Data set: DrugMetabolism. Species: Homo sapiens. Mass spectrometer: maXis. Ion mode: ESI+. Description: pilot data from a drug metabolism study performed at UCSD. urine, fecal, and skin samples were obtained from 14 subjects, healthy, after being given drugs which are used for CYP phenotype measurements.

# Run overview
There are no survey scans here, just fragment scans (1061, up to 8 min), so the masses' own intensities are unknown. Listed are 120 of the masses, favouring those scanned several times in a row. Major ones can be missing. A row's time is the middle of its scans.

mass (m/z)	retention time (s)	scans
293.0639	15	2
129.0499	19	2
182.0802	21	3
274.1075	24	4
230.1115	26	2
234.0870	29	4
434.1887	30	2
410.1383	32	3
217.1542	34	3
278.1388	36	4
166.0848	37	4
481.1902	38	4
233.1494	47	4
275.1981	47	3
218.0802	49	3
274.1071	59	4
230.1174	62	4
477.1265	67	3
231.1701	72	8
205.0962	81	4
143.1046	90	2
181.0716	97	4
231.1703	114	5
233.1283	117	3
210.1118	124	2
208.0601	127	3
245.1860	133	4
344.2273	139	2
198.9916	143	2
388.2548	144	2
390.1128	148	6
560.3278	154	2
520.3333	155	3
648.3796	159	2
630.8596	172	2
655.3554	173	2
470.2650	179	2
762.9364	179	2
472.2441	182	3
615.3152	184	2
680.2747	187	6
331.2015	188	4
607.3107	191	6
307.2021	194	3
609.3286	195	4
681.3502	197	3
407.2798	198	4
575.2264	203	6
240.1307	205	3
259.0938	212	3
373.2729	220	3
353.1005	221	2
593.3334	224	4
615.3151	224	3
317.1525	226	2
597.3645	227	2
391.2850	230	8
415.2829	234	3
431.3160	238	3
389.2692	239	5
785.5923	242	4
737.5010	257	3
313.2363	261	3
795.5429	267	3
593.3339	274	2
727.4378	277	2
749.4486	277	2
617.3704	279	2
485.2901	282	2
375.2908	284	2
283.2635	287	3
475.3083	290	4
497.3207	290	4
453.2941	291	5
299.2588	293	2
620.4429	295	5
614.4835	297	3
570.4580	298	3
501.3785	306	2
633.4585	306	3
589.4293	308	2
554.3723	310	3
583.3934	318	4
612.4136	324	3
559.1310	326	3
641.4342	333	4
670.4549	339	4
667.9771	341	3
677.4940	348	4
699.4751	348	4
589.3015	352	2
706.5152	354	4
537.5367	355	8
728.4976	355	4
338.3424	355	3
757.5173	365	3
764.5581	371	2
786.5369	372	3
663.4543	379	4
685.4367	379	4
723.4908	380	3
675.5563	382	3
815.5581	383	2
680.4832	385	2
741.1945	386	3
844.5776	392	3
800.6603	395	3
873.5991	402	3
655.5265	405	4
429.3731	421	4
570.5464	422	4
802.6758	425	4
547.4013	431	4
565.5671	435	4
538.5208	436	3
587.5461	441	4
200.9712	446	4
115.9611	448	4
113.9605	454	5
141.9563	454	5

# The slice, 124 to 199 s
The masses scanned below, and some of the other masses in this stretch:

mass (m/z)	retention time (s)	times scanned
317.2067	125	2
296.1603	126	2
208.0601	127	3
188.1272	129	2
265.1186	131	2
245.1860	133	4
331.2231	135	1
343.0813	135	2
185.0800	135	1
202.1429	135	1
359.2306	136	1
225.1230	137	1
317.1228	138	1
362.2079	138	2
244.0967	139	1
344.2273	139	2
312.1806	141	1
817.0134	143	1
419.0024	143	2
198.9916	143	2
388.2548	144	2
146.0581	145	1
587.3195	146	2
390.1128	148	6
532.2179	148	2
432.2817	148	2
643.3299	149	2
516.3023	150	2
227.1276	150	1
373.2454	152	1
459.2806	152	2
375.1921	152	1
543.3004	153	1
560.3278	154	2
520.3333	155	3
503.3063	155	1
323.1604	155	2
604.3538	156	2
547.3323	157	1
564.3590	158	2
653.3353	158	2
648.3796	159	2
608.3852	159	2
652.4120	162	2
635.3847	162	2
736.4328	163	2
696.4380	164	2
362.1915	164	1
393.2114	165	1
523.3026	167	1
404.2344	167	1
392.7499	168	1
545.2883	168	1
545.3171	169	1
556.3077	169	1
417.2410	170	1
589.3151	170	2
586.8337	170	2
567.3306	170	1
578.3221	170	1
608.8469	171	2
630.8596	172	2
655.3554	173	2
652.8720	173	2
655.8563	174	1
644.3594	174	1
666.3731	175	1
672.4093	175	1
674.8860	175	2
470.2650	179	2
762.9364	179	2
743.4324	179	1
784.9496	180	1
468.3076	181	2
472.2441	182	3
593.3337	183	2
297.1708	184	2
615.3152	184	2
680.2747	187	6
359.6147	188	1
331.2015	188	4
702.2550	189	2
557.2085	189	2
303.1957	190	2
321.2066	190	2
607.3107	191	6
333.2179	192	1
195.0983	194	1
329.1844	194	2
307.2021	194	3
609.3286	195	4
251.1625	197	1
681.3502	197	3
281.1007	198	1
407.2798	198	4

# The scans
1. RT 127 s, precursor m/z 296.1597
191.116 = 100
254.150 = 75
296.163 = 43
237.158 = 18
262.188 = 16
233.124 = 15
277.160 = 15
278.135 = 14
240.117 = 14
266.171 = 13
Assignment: Ion formula probably C14H22N3O4+.
Annotated peaks: 191.116: C11H15N2O+ | 237.158: C13H21N2O2+ (loss of CHNO2) | 254.150: C12H20N3O3+ (loss of C2H2O)

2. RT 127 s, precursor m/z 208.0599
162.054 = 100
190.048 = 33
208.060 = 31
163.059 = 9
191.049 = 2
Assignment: Likely formula C10H9NO4 ([M+H]+, ion C10H10NO4+).
Annotated peaks: 162.054: C9H8NO2+ (loss of CH2O2) | 190.048: C10H8NO3+ (loss of H2O) | 208.060: precursor
Structure candidates for C10H9NO4 [M+H]+, most likely first: 2-(6-hydroxy-2-oxo-1,3-dihydroindol-3-yl)acetic acid, O=C(O)CC1C(=O)Nc2cc(O)ccc21: 8% | 2-(7-hydroxy-2-oxo-1,3-dihydroindol-3-yl)acetic acid, O=C(O)CC1C(=O)Nc2c(O)cccc21: 7% | 2-(5-hydroxy-2-oxo-1,3-dihydroindol-3-yl)acetic acid, O=C(O)CC1C(=O)Nc2ccc(O)cc21 (in silico): 5% | not listed: 80%

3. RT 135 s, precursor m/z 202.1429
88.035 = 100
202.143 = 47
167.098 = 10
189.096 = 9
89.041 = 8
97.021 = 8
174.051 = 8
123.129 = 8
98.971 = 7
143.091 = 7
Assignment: Ion formula probably C10H20NO3+. This scan alone may not settle the call. Some main peaks are unassigned, so the spectrum may be mixed.

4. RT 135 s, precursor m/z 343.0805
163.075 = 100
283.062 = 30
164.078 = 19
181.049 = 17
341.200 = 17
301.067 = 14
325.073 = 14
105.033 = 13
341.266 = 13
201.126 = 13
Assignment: Ion formula probably C18H15O7+. This scan alone may not settle the call.
Annotated peaks: 105.033: C7H5O+ | 163.075: C10H11O2+ | 181.049: C9H9O4+ | 283.062: C16H11O5+ (loss of C2H4O2) | 301.067: C16H13O6+ (loss of C2H2O)

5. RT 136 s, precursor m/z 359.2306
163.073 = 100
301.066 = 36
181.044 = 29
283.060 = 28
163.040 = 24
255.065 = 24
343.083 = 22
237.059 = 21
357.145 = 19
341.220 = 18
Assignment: Ion formula probably C16H31N4O5+. This spectrum alone may not be enough to confirm it.

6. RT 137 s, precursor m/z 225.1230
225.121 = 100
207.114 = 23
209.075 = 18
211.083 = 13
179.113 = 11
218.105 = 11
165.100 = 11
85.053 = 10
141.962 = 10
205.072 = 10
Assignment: Ion formula probably C11H17N2O3+.

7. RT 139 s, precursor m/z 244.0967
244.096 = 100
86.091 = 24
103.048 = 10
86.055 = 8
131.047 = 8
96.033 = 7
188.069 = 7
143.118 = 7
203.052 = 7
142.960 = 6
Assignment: No formula scored well. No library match.

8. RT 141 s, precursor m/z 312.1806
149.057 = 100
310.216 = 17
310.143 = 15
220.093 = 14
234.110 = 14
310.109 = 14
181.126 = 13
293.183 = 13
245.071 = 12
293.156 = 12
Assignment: Ion formula probably C16H26NO5+. This scan alone may not settle the call. Some main peaks are unassigned, so the spectrum may be mixed.

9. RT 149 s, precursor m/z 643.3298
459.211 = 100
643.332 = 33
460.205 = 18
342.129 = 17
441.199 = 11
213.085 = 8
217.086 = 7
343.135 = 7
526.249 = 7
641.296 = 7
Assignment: Likely formula C28H46N6O11 ([M+H]+, ion C28H47N6O11+).
Annotated peaks: 441.199: C19H29N4O8+ | 459.211: C19H31N4O9+ | 460.205: C18H30N5O9+ | 526.249: C23H36N5O9+ | 643.332: precursor

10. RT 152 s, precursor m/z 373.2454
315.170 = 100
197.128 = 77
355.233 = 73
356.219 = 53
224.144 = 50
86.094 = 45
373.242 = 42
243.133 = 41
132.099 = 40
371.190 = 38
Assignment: Losses from the precursor: NH3 to 356.219, H2O to 355.233. No formula scored well. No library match.

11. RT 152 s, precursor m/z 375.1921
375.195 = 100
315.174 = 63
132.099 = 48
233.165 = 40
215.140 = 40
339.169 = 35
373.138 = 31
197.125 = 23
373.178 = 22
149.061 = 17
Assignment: Losses from the precursor: 2 H2O to 339.169. No formula scored well. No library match.

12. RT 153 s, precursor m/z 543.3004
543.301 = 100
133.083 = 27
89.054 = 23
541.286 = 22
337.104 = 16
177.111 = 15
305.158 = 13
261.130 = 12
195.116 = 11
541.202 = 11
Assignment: Ion formula probably C24H47O13+.

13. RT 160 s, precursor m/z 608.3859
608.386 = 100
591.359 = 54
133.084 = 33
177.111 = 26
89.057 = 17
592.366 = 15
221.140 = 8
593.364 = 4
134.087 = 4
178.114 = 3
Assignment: Best structure, with high confidence: HO-PEG13-OH, OCCOCCOCCOCCOCCOCCOCCOCCOCCOCCOCCOCCOCCO (C26H54O14, [M+NH4]+). This scan alone may not settle the call.
Annotated peaks: 177.111: C8H17O4+ | 591.359: C26H55O14+ (loss of NH3) | 608.386: precursor
Structure candidates for C26H54O14 [M+NH4]+, most likely first: HO-PEG13-OH, OCCOCCOCCOCCOCCOCCOCCOCCOCCOCCOCCOCCOCCO: 93% | not listed: 7%

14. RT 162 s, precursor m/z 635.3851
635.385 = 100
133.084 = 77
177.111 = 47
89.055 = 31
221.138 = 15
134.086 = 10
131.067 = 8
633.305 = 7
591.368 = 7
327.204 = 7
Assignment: Composition C28H59O15+; not identified further. This scan alone may not settle the call.

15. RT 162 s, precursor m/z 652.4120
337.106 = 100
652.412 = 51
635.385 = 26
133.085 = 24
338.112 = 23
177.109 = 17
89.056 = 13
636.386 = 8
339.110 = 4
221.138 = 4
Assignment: Ion formula probably C28H62NO15+.

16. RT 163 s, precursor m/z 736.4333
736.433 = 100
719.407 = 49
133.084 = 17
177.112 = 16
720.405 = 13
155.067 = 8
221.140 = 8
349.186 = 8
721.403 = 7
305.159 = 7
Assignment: Ion formula probably C32H66NO17+.
Annotated peaks: 133.084: C6H13O3+ | 177.112: C8H17O4+ | 305.159: C14H25O7+ | 349.186: C16H29O8+ | 719.407: C32H63O17+ (loss of NH3) | 720.405: C31H62NO17+ (loss of CH4) | 736.433: precursor

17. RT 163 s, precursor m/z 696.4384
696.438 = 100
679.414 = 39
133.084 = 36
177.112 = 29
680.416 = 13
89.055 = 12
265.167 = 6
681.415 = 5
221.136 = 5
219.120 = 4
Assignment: Likely HO-PEG15-OH, OCCOCCOCCOCCOCCOCCOCCOCCOCCOCCOCCOCCOCCOCCOCCO (C30H62O16, [M+NH4]+).
Annotated peaks: 133.084: C6H13O3+ | 177.112: C8H17O4+ | 219.120: C10H19O5+ | 221.136: C10H21O5+ | 679.414: C30H63O16+ (loss of NH3) | 696.438: precursor
Structure candidates for C30H62O16 [M+NH4]+, most likely first: HO-PEG15-OH, OCCOCCOCCOCCOCCOCCOCCOCCOCCOCCOCCOCCOCCOCCOCCO: 73% | not listed: 27%

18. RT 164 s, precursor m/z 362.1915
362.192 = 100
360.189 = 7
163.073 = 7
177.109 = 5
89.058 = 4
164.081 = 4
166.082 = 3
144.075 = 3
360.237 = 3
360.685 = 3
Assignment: By mass alone: 144.075 C5H10N3O2+, 89.058 C4H9O2+. No formula scored well. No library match.

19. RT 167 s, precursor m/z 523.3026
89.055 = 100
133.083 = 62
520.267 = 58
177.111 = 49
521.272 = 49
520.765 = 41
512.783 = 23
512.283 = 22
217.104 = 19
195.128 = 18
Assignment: No formula scored well. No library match.

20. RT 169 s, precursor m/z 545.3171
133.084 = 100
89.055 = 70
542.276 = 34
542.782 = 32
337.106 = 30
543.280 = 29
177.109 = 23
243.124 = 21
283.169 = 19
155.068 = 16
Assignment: Ion formula probably C24H49O13+. This spectrum alone may not be enough to confirm it.

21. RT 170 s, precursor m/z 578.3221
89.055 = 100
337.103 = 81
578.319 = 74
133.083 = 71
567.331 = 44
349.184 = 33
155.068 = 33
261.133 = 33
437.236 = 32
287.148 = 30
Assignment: Ion formula probably C28H44N5O8+. This ion alone may not settle the call.
Annotated peaks: 337.103: C15H17N2O7+ | 437.236: C21H33N4O6+ | 578.319: precursor

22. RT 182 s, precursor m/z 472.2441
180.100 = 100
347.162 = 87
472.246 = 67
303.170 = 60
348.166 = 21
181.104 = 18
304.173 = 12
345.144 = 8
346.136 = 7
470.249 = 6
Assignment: Ion formula probably C25H34N3O6+.
Annotated peaks: 180.100: C10H14NO2+ | 346.136: C17H20N3O5+ | 472.246: precursor

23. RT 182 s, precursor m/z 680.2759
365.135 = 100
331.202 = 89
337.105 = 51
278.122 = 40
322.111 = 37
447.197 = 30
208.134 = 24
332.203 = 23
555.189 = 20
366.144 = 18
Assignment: Candidate ion formulas, none certain: C29H46NO17+ 0.13. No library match.

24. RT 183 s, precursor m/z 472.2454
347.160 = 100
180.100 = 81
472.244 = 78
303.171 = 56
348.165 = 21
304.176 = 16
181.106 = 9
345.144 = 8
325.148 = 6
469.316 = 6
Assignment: Candidate ion formulas, none certain: C23H39NO7P+ 0.24. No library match.

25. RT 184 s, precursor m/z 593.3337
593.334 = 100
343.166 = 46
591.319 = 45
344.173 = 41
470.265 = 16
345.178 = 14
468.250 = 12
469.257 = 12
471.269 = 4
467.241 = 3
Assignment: Likely formula C33H44N4O6 ([M+H]+, ion C33H45N4O6+). Likely class: Tetrapyrroles and derivatives.
Annotated peaks: 344.173: C22H22N3O+ | 467.241: C28H35O6+ | 469.257: C28H37O6+ | 593.334: precursor
Structure candidates for C33H44N4O6 [M+H]+, most likely first: CCC1=C(C)C(=O)NC1CC1=NC(=Cc2[nH]c(CC3NC(=O)C(CC)C3C)c(C)c2CCC(=O)O)C(CCC(=O)O)=C1C (in silico): 12% | CCC=C(C)C(Cc1[nH]c(C=C2N=C(CC3NC(=O)C(C)=C3CC)C(C)=C2CCC(=O)O)c(CCC(=O)O)c1C)NC=O: 4% | not listed: 84%

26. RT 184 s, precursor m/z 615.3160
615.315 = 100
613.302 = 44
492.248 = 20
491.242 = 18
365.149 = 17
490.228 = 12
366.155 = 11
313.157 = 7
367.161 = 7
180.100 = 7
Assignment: Elutes with scan 25, and the two masses fit one molecule, C33H44N4O6, as [M+H]+ there and [M+Na]+ here. The ion is then C33H44N4NaO6+.
Annotated peaks: 366.155: C22H21N3NaO+ | 615.315: precursor

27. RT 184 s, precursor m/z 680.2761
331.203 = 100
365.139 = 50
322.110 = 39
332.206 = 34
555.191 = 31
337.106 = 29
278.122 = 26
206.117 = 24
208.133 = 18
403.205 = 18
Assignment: Candidate ion formulas, none certain: C29H46NO17+ 0.12. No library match.

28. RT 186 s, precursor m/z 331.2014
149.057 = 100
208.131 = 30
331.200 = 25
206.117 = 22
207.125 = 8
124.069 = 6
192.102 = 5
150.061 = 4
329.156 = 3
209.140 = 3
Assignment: Candidate ion formulas, none certain: C19H27N2O3+ 0.70. If right, neutral C19H26N2O3, [M+H]+. Under C19H27N2O3+: peaks explained: 208.131 C12H18NO2+, 206.117 C12H16NO2+, 192.102 C11H14NO2+, 149.057 C9H9O2+. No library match.

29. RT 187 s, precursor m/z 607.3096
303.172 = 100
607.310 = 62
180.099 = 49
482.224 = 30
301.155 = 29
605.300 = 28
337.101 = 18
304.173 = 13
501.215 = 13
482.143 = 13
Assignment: Likely formula C33H42N4O7 ([M+H]+, ion C33H43N4O7+). Likely class: Tetrapyrroles and derivatives. This scan alone may not settle the call.
Annotated peaks: 337.101: C15H17N2O7+ | 482.224: C26H32N3O6+ | 607.310: precursor

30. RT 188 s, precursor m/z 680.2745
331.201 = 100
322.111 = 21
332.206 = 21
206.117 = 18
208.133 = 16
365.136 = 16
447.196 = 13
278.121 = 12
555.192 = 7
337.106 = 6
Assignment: Candidate ion formulas, none certain: C29H46NO17+ 0.20. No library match.

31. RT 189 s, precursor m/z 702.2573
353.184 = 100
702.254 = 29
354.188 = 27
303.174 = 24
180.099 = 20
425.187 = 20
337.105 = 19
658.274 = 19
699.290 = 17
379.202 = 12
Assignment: Candidate ion formulas, none certain: C31H44NO17+ 0.16. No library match.

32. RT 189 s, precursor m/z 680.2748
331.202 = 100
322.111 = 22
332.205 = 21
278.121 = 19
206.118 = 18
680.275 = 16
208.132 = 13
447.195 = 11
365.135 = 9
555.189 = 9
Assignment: Candidate ion formulas, none certain: C29H46NO17+ 0.13. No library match.

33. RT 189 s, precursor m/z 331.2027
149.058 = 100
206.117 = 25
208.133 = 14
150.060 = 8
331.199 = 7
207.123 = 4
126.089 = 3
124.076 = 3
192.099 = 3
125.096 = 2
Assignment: Candidate ion formulas, none certain: C19H27N2O3+ 0.24. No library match.

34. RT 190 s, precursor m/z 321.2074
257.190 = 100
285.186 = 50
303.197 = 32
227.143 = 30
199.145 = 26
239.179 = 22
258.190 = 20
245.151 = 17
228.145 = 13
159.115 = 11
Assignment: Likely formula C19H28O4 ([M+H]+, ion C19H29O4+).
Annotated peaks: 159.115: C12H15+ | 199.145: C15H19+ | 227.143: C16H19O+ | 239.179: C18H23+ | 245.151: C16H21O2+ (loss of C3H8O2) | 257.190: C18H25O+ (loss of CH2O2 + H2O) | 285.186: C19H25O2+ (loss of 2 H2O) | 303.197: C19H27O3+ (loss of H2O)

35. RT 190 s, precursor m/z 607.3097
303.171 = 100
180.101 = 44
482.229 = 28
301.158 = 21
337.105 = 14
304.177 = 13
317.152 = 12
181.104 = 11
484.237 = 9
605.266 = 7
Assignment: Likely formula C33H42N4O7 ([M+H]+, ion C33H43N4O7+). Likely class: Tetrapyrroles and derivatives. This scan alone may not settle the call.
Annotated peaks: 180.101: C10H14NO2+ | 301.158: C22H21O+ | 317.152: C22H21O2+ | 484.237: C26H34N3O6+

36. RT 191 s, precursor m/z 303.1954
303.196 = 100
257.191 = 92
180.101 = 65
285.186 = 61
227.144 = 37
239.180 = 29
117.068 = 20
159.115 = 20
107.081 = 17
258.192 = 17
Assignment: Appears at about the same time as scan 34, and the two masses fit one molecule, C19H28O4, as [M+H]+ there and [M+H-H2O]+ here. So this ion is probably C19H27O3+.
Annotated peaks: 117.068: C9H9+ | 159.115: C12H15+ | 227.144: C16H19O+ (loss of C3H8O2) | 239.180: C18H23+ (loss of CH2O2 + H2O) | 257.191: C18H25O+ (loss of CH2O2) | 285.186: C19H25O2+ (loss of H2O) | 303.196: precursor

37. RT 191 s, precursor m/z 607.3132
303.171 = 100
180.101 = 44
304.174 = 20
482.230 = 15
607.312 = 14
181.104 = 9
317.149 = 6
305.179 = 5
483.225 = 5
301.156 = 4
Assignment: Likely formula C33H42N4O7 ([M+H]+, ion C33H43N4O7+).
Annotated peaks: 180.101: C10H14NO2+

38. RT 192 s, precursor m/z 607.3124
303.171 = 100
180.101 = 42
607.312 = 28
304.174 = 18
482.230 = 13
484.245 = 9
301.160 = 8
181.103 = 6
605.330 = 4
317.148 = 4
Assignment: Likely formula C33H42N4O7 ([M+H]+, ion C33H43N4O7+). Likely class: Tetrapyrroles and derivatives.
Annotated peaks: 180.101: C10H14NO2+ | 301.160: C22H21O+ | 607.312: precursor

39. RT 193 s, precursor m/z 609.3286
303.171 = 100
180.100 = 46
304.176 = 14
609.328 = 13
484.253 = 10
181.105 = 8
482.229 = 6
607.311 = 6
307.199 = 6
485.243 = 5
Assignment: Likely formula C33H44N4O7 ([M+H]+, ion C33H45N4O7+). This scan alone may not settle the call.
Annotated peaks: 180.100: C10H14NO2+ | 485.243: C30H33N2O4+ | 609.328: precursor
Structure candidates for C33H44N4O7 [M+H]+, most likely first: CCC1=C(C)C(Cc2[nH]c(Cc3[nH]c(CC4NC(=O)C(C)=C4CCO)c(C)c3CCC(=O)O)c(CCC(=O)O)c2C)NC1=O: 25% | CC=C1C(=O)NC(Cc2[nH]c(Cc3[nH]c(=CC4NC(=O)C(C)C4CC)c(=CO)c3CCC(=O)O)c(CCC(=O)O)c2C)C1C: 3% | CCC1C(=O)NC(Cc2[nH]c(Cc3[nH]c(C=C4NC(=O)C(C)C4CC)c(C)c3CCC(=O)O)c(CCC(=O)O)c2C)C1=CO: 3% | not listed: 69%

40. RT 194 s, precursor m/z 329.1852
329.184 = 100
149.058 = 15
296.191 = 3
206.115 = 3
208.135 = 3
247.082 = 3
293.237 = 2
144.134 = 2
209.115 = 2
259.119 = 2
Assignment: Likely formula C17H26N2O3 ([M+Na]+, ion C17H26N2NaO3+). This ion alone may not settle the call.

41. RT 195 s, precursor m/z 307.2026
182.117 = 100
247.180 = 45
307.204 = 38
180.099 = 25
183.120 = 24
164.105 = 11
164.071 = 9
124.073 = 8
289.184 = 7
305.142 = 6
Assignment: Appears at about the same time as scan 40, and together they fit one molecule, C17H26N2O3, as [M+Na]+ there and [M+H]+ here. That would make the ion C17H27N2O3+.
Annotated peaks: 164.071: C9H10NO2+ | 164.105: C10H14NO+ | 182.117: C10H16NO2+ | 247.180: C15H23N2O+ (loss of C2H4O2)

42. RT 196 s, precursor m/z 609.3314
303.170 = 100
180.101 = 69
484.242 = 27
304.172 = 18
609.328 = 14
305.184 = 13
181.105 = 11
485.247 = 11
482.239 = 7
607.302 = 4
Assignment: Likely formula C33H44N4O7 ([M+H]+, ion C33H45N4O7+).
Annotated peaks: 180.101: C10H14NO2+ | 305.184: C17H25N2O3+ | 482.239: C30H32N3O3+ | 609.328: precursor

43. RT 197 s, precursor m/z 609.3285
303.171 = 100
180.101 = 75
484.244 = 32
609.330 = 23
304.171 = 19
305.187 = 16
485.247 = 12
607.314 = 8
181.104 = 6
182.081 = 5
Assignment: Likely formula C33H44N4O7 ([M+H]+, ion C33H45N4O7+). Likely class: Tetrapyrroles and derivatives. This scan alone may not settle the call.
Annotated peaks: 180.101: C10H14NO2+ | 182.081: C9H12NO3+ | 609.330: precursor
Structure candidates for C33H44N4O7 [M+H]+, most likely first: CCC1=C(C)C(Cc2[nH]c(Cc3[nH]c(CC4NC(=O)C(C)=C4CCO)c(C)c3CCC(=O)O)c(CCC(=O)O)c2C)NC1=O: 25% | CC=C1C(=O)NC(Cc2[nH]c(Cc3[nH]c(=CC4NC(=O)C(C)C4CC)c(=CO)c3CCC(=O)O)c(CCC(=O)O)c2C)C1C: 3% | CCC1C(=O)NC(Cc2[nH]c(Cc3[nH]c(C=C4NC(=O)C(C)C4CC)c(C)c3CCC(=O)O)c(CCC(=O)O)c2C)C1=CO: 3% | not listed: 69%

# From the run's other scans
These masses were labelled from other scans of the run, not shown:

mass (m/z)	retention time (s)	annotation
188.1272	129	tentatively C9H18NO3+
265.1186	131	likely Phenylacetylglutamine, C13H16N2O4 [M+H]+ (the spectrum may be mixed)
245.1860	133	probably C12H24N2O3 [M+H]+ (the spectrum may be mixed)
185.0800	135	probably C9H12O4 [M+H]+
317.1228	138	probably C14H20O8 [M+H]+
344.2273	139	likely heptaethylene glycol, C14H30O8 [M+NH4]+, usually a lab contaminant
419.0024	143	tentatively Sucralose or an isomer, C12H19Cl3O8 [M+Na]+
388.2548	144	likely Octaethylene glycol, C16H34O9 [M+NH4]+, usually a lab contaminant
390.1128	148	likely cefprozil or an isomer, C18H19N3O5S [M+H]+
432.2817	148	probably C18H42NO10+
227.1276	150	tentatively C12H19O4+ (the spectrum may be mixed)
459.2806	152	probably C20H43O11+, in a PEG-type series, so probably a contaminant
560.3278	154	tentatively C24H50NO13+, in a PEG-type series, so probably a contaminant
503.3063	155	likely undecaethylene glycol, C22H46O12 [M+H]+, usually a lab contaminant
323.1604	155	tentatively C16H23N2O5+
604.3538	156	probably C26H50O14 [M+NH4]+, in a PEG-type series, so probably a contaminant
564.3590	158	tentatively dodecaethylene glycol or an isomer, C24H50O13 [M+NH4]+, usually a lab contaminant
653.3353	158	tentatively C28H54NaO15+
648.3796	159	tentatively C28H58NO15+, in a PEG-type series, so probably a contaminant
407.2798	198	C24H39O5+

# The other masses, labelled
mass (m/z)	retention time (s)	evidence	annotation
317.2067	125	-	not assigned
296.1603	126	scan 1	tentatively C14H22N3O4+
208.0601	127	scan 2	probably C10H9NO4 [M+H]+
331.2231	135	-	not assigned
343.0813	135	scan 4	tentatively C18H15O7+
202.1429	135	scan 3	tentatively C10H20NO3+ (the spectrum may be mixed)
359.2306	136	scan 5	tentatively C16H31N4O5+
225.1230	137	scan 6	tentatively C11H17N2O3+
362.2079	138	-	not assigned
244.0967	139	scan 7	not assigned
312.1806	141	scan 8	tentatively C16H26NO5+ (the spectrum may be mixed)
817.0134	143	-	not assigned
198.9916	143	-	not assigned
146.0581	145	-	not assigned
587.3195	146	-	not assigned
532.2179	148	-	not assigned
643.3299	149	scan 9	probably C28H46N6O11 [M+H]+
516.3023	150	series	likely an ethoxylated polymer, in a series 44.026 Da apart in neutral mass
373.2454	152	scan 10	not assigned
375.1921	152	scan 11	not assigned
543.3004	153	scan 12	tentatively C24H47O13+
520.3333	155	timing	probably [M+NH4]+ of the molecule that gives 503.3063 (likely undecaethylene glycol), usually a lab contaminant
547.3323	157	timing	probably [M+H]+ of the molecule that gives 564.3590 (tentatively dodecaethylene glycol or an isomer), usually a lab contaminant
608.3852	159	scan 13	likely HO-PEG13-OH, C26H54O14 [M+NH4]+, usually a lab contaminant
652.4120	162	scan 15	tentatively C28H62NO15+, in a PEG-type series, so probably a contaminant
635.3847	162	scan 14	probably C28H59O15+, in a PEG-type series, so probably a contaminant
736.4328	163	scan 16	tentatively C32H66NO17+, in a PEG-type series, so probably a contaminant
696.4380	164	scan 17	likely HO-PEG15-OH, C30H62O16 [M+NH4]+, usually a lab contaminant
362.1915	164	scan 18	not assigned
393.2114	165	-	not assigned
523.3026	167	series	likely an ethoxylated polymer, in a series 44.026 Da apart in neutral mass
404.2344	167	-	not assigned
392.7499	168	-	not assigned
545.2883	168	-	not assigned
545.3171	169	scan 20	tentatively C24H49O13+, in a PEG-type series, so probably a contaminant
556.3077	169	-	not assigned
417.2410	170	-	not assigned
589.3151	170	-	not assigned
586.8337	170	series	likely an ethoxylated polymer, in a series 44.026 Da apart in neutral mass
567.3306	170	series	likely an ethoxylated polymer, in a series 44.026 Da apart in neutral mass
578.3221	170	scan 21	tentatively C28H44N5O8+
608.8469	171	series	likely an ethoxylated polymer, in a series 44.026 Da apart in neutral mass
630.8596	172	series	likely an ethoxylated polymer, in a series 44.026 Da apart in neutral mass
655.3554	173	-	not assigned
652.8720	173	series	likely an ethoxylated polymer, in a series 44.026 Da apart in neutral mass
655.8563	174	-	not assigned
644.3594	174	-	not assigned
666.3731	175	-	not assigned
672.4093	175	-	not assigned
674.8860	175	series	likely an ethoxylated polymer, in a series 44.026 Da apart in neutral mass
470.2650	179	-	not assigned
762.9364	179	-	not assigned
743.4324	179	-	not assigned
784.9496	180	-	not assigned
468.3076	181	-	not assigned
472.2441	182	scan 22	tentatively C25H34N3O6+
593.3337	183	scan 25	probably C33H44N4O6 [M+H]+
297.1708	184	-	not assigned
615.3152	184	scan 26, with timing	probably [M+Na]+ of the molecule that gives 593.3337 (C33H44N4O6)
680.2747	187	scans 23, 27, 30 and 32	not assigned
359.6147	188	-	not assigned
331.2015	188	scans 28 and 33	not assigned
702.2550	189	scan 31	not assigned
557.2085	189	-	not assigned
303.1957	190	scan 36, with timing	probably [M+H-H2O]+ of the molecule that gives 321.2066 (C19H28O4)
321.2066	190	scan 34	probably C19H28O4 [M+H]+
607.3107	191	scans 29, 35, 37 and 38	probably C33H42N4O7 [M+H]+
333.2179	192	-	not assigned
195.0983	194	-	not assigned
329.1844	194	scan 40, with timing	probably [M+Na]+ of the molecule that gives 307.2021 (C17H26N2O3)
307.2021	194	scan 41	probably C17H26N2O3 [M+H]+
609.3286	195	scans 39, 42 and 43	probably C33H44N4O7 [M+H]+
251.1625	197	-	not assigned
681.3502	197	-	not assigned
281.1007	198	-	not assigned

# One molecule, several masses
- At 155 s, 2 masses probably come from one molecule, likely undecaethylene glycol (C22H46O12), usually a lab contaminant: 503.3063 [M+H]+ and 520.3333 [M+NH4]+.
- At 158 s, 2 masses probably come from one molecule, tentatively dodecaethylene glycol or an isomer (C24H50O13), usually a lab contaminant: 564.3590 [M+NH4]+ and 547.3323 [M+H]+.
- At 183 s, 2 masses probably come from one molecule, C33H44N4O6: 593.3337 [M+H]+ and 615.3152 [M+Na]+.
- At 190 s, 2 masses probably come from one molecule, C19H28O4: 321.2066 [M+H]+ and 303.1957 [M+H-H2O]+.
- At 194 s, 2 masses probably come from one molecule, C17H26N2O3: 307.2021 [M+H]+ and 329.1844 [M+Na]+.